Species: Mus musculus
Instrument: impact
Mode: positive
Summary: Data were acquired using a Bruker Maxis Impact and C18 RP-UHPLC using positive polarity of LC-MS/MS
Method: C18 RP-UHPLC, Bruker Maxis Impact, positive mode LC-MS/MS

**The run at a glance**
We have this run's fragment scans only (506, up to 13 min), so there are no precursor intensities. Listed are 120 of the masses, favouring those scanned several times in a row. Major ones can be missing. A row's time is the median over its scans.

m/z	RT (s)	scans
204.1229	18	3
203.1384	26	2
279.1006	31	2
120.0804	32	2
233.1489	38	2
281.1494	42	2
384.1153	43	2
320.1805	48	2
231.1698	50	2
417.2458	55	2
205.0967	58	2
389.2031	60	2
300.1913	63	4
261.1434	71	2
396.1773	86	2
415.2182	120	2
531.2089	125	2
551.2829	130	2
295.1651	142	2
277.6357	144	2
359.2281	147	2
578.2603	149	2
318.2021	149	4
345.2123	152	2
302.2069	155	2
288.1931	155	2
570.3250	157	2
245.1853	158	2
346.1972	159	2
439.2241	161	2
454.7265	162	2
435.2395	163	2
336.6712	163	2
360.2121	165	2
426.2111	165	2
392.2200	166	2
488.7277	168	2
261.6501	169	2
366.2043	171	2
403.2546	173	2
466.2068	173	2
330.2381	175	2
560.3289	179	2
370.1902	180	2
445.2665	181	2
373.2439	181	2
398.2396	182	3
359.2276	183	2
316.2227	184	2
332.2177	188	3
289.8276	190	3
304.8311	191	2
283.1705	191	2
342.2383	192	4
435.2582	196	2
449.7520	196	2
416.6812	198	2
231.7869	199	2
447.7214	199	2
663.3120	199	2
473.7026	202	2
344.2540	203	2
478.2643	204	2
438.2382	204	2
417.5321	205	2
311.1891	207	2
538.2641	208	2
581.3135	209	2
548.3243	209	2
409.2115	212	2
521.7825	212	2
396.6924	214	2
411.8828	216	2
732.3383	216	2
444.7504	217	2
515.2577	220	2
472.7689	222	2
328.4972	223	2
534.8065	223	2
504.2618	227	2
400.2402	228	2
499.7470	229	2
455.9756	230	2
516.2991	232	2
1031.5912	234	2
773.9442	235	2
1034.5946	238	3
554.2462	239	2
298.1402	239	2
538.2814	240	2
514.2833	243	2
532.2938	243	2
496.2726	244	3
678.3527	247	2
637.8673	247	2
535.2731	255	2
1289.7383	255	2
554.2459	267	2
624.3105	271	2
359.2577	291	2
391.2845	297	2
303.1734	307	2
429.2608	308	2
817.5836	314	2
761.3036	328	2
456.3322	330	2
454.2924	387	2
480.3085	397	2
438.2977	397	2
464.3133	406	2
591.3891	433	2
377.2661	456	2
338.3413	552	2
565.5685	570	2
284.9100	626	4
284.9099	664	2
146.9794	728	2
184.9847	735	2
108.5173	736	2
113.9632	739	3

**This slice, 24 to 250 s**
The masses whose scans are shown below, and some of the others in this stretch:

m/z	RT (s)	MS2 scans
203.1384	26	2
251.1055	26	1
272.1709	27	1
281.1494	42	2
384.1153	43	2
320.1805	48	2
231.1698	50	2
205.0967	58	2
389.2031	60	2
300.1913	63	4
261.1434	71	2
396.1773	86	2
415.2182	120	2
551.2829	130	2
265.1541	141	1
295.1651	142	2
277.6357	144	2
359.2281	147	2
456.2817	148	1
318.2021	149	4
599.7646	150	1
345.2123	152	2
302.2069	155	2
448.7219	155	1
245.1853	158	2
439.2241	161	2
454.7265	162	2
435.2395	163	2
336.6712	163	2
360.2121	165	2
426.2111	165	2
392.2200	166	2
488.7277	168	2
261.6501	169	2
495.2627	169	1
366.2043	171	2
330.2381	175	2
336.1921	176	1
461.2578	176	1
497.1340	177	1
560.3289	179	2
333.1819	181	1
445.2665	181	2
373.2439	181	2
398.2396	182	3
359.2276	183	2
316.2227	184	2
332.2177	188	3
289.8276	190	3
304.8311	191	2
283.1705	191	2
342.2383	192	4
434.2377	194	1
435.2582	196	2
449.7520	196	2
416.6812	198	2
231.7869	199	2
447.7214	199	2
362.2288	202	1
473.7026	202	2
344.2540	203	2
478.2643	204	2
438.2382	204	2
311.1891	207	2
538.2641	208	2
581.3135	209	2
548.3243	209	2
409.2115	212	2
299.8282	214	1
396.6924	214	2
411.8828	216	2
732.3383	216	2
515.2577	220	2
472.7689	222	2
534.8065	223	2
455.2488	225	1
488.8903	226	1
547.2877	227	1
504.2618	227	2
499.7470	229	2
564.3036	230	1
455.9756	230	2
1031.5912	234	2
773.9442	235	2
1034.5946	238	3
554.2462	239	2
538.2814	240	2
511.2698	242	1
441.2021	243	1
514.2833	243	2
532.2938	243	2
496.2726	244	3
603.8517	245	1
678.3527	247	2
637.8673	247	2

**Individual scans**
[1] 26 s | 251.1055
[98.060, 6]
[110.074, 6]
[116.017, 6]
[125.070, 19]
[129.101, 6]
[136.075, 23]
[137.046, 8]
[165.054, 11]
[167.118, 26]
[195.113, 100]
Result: By mass alone: 98.060 C5H8NO+.

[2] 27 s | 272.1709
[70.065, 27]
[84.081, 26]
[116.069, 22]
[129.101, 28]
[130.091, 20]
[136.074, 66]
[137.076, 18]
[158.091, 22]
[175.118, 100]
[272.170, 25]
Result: Ion formula probably C11H22N5O3+. This ion alone may not settle the call.
Peaks:
- 70.065: C4H8N+
- 84.081: C5H10N+
- 158.091: C6H12N3O2+
- 175.118: C6H15N4O2+
- 272.170: C11H22N5O3+ (precursor)

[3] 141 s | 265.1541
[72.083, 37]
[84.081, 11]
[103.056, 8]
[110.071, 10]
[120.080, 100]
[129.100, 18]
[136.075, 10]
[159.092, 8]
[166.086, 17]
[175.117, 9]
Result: Likely Phenylalanylvaline, CC(C)C(NC(=O)C(N)Cc1ccccc1)C(=O)O or a close isomer (C14H20N2O3, [M+H]+). This scan alone may not settle the call.
Peaks:
- 84.081: C5H10N+
- 136.075: C8H10NO+
- 166.086: C9H12NO2+

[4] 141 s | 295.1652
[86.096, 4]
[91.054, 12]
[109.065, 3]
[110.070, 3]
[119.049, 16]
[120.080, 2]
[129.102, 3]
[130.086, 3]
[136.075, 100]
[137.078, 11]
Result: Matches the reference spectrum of H-Tyr-Leu-OH. Formula C15H22N2O4, ion [M+H]+, structure CC(C)CC(NC(=O)C(N)Cc1ccc(O)cc1)C(=O)O. The spectrum does not separate it from H-Tyr-Ile-OH (CCC(C)C(NC(=O)C(N)Cc1ccc(O)cc1)C(=O)O).
Peaks:
- 86.096: C5H12N+
- 91.054: C7H7+
- 119.049: C8H7O+
- 130.086: C6H12NO2+
- 136.075: C8H10NO+

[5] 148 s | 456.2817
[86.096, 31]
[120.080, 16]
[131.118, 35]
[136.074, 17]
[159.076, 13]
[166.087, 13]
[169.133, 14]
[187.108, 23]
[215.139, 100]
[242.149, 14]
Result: Ion formula probably C21H38N5O6+. This scan alone may not settle the call.
Peaks:
- 86.096: C5H12N+
- 131.118: C6H15N2O+
- 136.074: C6H8N4+•
- 159.076: C6H11N2O3+
- 169.133: C9H17N2O+
- 187.108: C8H15N2O3+
- 215.139: C10H19N2O3+
- 242.149: C11H20N3O3+

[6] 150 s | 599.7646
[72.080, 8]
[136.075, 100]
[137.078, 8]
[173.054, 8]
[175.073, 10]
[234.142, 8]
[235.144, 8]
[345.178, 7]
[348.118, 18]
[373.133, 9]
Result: By mass alone: 72.080 C4H10N+.

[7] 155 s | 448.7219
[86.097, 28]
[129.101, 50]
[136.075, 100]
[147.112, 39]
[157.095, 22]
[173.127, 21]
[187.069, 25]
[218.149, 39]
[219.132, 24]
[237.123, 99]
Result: By mass alone: 136.075 C8H10NO+, 86.097 C5H12N+.

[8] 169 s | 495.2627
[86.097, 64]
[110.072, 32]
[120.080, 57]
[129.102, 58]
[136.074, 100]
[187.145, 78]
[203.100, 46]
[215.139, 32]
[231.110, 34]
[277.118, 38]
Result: By mass alone: 86.097 C5H12N+.

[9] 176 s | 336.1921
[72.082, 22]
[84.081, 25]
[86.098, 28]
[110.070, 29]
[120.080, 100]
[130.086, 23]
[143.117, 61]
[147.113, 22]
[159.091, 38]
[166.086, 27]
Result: Likely formula C17H25N3O4 ([M+H]+, ion C17H26N3O4+).
Peaks:
- 84.081: C5H10N+
- 110.070: C5H8N3+
- 130.086: C6H12NO2+
- 143.117: C7H15N2O+
- 159.091: C10H11N2+
- 166.086: C9H12NO2+
Ranked candidates for C17H25N3O4 [M+H]+:
- 0.14 Gly-Leu-Phe, CC(C)CC(NC(=O)CN)C(=O)NC(Cc1ccccc1)C(=O)O
- 0.06 Ala-Val-Phe, CC(N)C(=O)NC(C(=O)NC(Cc1ccccc1)C(=O)O)C(C)C
- 0.06 Val-Ala-Phe, CC(NC(=O)C(N)C(C)C)C(=O)NC(Cc1ccccc1)C(=O)O
- 0.03 Leu-Gly-Phe, CC(C)CC(N)C(=O)NCC(=O)NC(Cc1ccccc1)C(=O)O
- 0.71 other

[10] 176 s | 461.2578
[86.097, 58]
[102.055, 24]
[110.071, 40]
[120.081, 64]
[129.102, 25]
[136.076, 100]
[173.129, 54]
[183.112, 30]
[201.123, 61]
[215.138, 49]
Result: Ion formula probably C20H37N4O8+. This scan alone may not settle the call.
Peaks:
- 86.097: C5H12N+
- 102.055: C4H8NO2+
- 110.071: C5H8N3+
- 136.076: C8H10NO+
- 173.129: C8H17N2O2+
- 183.112: C9H15N2O2+
- 201.123: C9H17N2O3+
- 215.138: C10H19N2O3+

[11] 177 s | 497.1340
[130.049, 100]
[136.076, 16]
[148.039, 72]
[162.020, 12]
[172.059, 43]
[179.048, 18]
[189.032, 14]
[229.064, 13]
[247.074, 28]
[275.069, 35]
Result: Likely formula C20H24N4O9S ([M+H]+, ion C20H25N4O9S+). Likely class: Carboxylic acids and derivatives.
Peaks:
- 130.049: C5H8NO3+
- 136.076: C8H10NO+
- 148.039: C8H6NO2+
- 172.059: C7H10NO4+
- 189.032: C6H9N2O3S+
Ranked candidates for C20H24N4O9S [M+H]+:
- 0.10 CC(=O)NC(CCC(=O)NC(CSC(=O)c1ccccc1NC=O)C(=O)NCC(=O)O)C(=O)O (in silico)
- 0.90 other

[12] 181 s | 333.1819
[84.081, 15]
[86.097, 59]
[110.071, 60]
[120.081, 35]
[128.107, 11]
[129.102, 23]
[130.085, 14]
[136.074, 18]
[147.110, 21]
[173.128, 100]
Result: By mass alone: 128.107 C7H14NO+, 110.071 C5H8N3+, 84.081 C5H10N+.

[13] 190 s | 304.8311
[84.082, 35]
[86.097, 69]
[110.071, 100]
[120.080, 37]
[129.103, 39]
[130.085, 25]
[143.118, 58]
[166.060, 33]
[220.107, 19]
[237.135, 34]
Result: Not annotated.

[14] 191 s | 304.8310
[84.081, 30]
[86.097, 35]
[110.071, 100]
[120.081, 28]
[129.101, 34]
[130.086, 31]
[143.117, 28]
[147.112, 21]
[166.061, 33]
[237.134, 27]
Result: By mass alone: 86.097 C5H12N+, 84.081 C5H10N+.

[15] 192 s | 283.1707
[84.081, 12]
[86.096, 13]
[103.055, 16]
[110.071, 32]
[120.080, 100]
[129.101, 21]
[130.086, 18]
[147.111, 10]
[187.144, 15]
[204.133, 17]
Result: No confident match or formula.

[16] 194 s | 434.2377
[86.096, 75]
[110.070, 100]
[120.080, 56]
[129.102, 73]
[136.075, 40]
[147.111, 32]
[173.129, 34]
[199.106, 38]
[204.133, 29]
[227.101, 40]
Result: By mass alone: 136.075 C8H10NO+, 110.070 C5H8N3+, 86.096 C5H12N+.

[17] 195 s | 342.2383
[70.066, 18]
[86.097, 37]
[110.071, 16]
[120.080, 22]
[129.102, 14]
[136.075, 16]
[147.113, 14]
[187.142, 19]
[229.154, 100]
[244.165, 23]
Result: Likely formula C17H31N3O4 ([M+H]+, ion C17H32N3O4+).
Peaks:
- 70.066: C4H8N+
- 86.097: C5H12N+
- 110.071: C5H8N3+
- 136.075: C8H10NO+
- 229.154: C11H21N2O3+
- 244.165: C11H22N3O3+
Ranked candidates for C17H31N3O4 [M+H]+:
- 0.08 diprotin A, CCC(C)C(N)C(=O)N1CCCC1C(=O)NC(C(=O)O)C(C)CC
- 0.05 Leu-Pro-Ile, CCC(C)C(NC(=O)C1CCCN1C(=O)C(N)CC(C)C)C(=O)O
- 0.87 other

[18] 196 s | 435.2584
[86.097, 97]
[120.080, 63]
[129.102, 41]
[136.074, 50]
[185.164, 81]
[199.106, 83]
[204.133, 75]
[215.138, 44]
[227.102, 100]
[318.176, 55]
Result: By mass alone: 86.097 C5H12N+.

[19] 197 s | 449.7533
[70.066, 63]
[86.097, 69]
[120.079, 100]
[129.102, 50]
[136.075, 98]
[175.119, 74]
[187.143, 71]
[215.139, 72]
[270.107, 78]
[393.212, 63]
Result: By mass alone: 86.097 C5H12N+.

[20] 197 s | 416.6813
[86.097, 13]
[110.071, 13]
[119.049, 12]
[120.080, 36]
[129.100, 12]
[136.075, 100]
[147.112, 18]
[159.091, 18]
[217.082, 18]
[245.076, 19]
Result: By mass alone: 159.091 C10H11N2+, 110.071 C5H8N3+, 86.097 C5H12N+.

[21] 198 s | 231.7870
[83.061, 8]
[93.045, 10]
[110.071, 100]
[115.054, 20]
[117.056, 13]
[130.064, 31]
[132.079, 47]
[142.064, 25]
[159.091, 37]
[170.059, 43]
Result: No annotation.

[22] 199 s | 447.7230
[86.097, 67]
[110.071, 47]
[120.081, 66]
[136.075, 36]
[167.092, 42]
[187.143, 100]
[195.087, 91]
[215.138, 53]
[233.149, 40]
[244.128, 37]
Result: By mass alone: 86.097 C5H12N+.

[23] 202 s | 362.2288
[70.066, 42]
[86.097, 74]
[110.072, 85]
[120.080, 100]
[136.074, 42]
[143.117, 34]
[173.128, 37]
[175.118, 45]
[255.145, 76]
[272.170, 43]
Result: Formula candidates: C16H32N3O6+ 0.12. By mass alone: 86.097 C5H12N+.

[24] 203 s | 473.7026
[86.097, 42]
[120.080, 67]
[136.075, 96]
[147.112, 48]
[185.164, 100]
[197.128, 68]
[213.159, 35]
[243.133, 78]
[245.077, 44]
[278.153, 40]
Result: By mass alone: 86.097 C5H12N+.

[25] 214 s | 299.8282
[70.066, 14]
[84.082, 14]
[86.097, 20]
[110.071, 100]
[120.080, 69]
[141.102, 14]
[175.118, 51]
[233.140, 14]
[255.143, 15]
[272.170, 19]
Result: Unknown.

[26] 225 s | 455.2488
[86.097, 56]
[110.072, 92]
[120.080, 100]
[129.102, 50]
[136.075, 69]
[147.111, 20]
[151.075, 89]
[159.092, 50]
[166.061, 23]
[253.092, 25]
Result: By mass alone: 159.092 C10H11N2+, 86.097 C5H12N+.

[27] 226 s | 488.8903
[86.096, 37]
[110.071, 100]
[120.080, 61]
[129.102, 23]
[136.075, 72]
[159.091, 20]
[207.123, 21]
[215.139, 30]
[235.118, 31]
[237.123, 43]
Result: By mass alone: 159.091 C10H11N2+, 110.071 C5H8N3+, 86.096 C5H12N+.

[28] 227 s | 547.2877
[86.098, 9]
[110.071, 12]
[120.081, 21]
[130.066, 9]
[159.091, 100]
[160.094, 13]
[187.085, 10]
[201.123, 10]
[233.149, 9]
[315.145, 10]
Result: Likely formula C26H38N6O7 ([M+H]+, ion C26H39N6O7+).
Peaks:
- 110.071: C5H8N3+
- 159.091: C10H11N2+
- 201.123: C9H17N2O3+
- 233.149: C10H21N2O4+
- 315.145: C16H19N4O3+

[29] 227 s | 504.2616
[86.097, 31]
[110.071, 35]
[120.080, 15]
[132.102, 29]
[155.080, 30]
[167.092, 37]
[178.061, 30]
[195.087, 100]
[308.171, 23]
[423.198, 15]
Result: By mass alone: 132.102 C6H14NO2+, 86.097 C5H12N+.

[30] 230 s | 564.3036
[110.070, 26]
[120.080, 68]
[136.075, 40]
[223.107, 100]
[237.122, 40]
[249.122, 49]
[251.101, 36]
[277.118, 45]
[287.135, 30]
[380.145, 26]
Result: Likely formula C27H41N5O8 ([M+H]+, ion C27H42N5O8+). This scan alone may not settle the call.
Peaks:
- 110.070: C5H8N3+
- 136.075: C8H10NO+
- 223.107: C11H15N2O3+
- 237.122: C12H17N2O3+
- 249.122: C13H17N2O3+
- 251.101: C12H15N2O4+
- 277.118: C14H17N2O4+
- 380.145: C17H22N3O7+

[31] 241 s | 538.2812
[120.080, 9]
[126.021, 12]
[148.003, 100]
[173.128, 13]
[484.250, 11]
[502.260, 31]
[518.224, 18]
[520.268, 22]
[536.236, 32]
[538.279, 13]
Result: Likely formula C26H45NO7S ([M+Na]+, ion C26H45NNaO7S+). Likely class: Steroids and steroid derivatives.
Peaks:
- 126.021: C2H8NO3S+
- 520.268: C26H43NNaO6S+
- 538.279: C26H45NNaO7S+ (precursor)

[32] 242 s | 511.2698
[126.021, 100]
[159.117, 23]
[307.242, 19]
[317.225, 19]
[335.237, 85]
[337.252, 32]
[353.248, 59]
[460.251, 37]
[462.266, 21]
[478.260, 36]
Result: Neutral losses: C6H8O6 to 335.237. By mass alone: 159.117 C12H15+.

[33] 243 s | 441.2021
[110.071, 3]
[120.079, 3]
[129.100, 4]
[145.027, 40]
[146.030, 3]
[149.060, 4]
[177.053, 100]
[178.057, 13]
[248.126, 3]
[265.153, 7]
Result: [M+H]+ of C24H28N2O6, probably Diferuloyl putrescine, COc1cc(C=CC(=O)NCCCCNC(=O)C=Cc2ccc(O)c(OC)c2)ccc1O.
Peaks:
- 145.027: C9H5O2+
- 149.060: C9H9O2+ from *C=Cc1ccc(O)c(OC)c1
- 177.053: C10H9O3+ feruloyl acylium
- 265.153: C14H21N2O3+ from *NCCCCNC(=O)C=Cc1ccc(O)c(OC)c1
Ranked candidates for C24H28N2O6 [M+H]+:
- 0.84 Diferuloyl putrescine, COc1cc(C=CC(=O)NCCCCNC(=O)C=Cc2ccc(O)c(OC)c2)ccc1O
- 0.16 other

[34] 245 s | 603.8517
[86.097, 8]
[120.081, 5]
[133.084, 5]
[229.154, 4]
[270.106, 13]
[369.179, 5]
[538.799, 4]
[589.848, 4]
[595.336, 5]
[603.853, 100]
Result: By mass alone: 86.097 C5H12N+.

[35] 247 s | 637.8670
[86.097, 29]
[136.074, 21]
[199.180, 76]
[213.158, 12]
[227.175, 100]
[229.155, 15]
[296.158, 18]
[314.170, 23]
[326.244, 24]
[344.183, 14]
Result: By mass alone: 86.097 C5H12N+.

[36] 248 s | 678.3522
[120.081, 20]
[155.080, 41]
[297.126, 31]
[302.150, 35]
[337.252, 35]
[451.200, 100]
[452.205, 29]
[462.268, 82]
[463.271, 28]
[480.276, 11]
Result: Tentatively CC(CCC(=O)NCCS(=O)(=O)O)C1CCC2C3C(O)CC4CC(OC5OC(CO)C(O)C(O)C5O)CCC4(C)C3CC(O)C12C or a related isomer (C32H55NO12S, [M+H]+). This scan alone may not settle the call.
Peaks:
- 297.126: C22H17O+
- 302.150: C18H22O4+•
- 337.252: C24H33O+
- 451.200: C20H35O9S+
- 462.268: C22H40NO9+
Ranked candidates for C32H55NO12S [M+H]+:
- 0.35 CC(CCC(=O)NCCS(=O)(=O)O)C1CCC2C3C(O)CC4CC(OC5OC(CO)C(O)C(O)C5O)CCC4(C)C3CC(O)C12C
- 0.65 other

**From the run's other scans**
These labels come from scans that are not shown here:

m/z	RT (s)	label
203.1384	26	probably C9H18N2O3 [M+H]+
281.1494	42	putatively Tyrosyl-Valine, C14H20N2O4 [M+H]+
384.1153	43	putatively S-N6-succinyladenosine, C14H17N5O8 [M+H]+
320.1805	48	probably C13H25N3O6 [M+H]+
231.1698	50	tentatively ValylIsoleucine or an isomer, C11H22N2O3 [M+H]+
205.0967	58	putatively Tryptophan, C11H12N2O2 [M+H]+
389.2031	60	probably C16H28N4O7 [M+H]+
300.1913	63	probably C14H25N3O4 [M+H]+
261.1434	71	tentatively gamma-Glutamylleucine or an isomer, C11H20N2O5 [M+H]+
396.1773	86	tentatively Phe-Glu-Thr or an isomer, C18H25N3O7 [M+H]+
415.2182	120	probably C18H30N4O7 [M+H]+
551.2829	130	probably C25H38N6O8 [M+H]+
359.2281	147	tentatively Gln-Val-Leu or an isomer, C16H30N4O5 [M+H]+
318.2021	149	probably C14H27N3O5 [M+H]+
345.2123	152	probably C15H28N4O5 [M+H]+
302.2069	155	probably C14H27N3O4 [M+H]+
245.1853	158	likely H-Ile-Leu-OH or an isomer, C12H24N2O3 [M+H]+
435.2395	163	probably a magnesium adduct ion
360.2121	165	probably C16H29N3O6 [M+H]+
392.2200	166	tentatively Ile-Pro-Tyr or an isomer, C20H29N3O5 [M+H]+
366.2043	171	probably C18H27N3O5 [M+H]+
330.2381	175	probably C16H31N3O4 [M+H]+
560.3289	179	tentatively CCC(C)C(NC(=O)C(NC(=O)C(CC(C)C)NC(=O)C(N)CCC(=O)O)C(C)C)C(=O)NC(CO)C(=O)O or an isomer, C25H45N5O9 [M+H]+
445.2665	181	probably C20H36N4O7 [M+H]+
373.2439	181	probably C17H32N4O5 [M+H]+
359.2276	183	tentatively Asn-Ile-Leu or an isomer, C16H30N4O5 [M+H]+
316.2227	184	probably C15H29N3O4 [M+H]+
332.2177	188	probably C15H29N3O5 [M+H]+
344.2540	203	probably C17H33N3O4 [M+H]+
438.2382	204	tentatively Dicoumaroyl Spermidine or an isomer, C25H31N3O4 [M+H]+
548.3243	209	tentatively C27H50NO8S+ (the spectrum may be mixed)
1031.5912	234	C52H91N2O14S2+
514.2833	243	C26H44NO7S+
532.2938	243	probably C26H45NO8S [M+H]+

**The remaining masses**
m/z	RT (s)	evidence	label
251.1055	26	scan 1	unassigned
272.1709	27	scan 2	tentatively C11H22N5O3+
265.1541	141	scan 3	likely Phenylalanylvaline or an isomer, C14H20N2O3 [M+H]+
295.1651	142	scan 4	putatively H-Tyr-Leu-OH or an isomer, C15H22N2O4 [M+H]+
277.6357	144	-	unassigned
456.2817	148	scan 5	tentatively C21H38N5O6+
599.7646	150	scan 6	unassigned
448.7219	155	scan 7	unassigned
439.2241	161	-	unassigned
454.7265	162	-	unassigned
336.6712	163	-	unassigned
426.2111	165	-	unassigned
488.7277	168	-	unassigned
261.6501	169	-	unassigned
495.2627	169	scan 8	unassigned
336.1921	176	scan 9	probably C17H25N3O4 [M+H]+
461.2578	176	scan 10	tentatively C20H37N4O8+
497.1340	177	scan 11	probably C20H24N4O9S [M+H]+
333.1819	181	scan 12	unassigned
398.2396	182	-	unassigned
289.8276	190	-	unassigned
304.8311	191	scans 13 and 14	unassigned
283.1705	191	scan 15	unassigned
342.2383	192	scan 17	probably C17H31N3O4 [M+H]+
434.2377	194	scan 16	unassigned
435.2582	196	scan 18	unassigned
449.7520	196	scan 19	unassigned
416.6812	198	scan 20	unassigned
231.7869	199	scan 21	unassigned
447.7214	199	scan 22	unassigned
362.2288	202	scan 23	unassigned
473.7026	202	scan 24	unassigned
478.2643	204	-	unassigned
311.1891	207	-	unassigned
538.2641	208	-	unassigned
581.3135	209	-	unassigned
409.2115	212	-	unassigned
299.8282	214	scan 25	unassigned
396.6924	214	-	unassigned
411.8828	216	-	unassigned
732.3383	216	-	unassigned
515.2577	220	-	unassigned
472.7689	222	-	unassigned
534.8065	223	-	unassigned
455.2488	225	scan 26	unassigned
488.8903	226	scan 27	unassigned
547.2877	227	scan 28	probably C26H38N6O7 [M+H]+
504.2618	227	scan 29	unassigned
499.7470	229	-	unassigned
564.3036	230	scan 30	probably C27H41N5O8 [M+H]+
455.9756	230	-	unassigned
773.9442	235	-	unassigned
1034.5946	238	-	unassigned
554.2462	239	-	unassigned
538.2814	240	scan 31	probably C26H45NO7S [M+Na]+
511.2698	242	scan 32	unassigned
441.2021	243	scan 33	likely Diferuloyl putrescine, C24H28N2O6 [M+H]+
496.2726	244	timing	probably [M+H-2H2O]+ of the molecule that gives 532.2938 (C26H45NO8S)
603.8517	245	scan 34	unassigned
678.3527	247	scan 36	tentatively CC(CCC(=O)NCCS(=O)(=O)O)C1CCC2C3C(O)CC4CC(OC5OC(CO)C(O)C(O)C5O)CCC4(C)C3CC(O)C12C or an isomer, C32H55NO12S [M+H]+
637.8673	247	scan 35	unassigned

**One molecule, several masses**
- At 243 s, 2 masses probably come from one molecule, C26H45NO8S: 532.2938 [M+H]+ and 496.2726 [M+H-2H2O]+.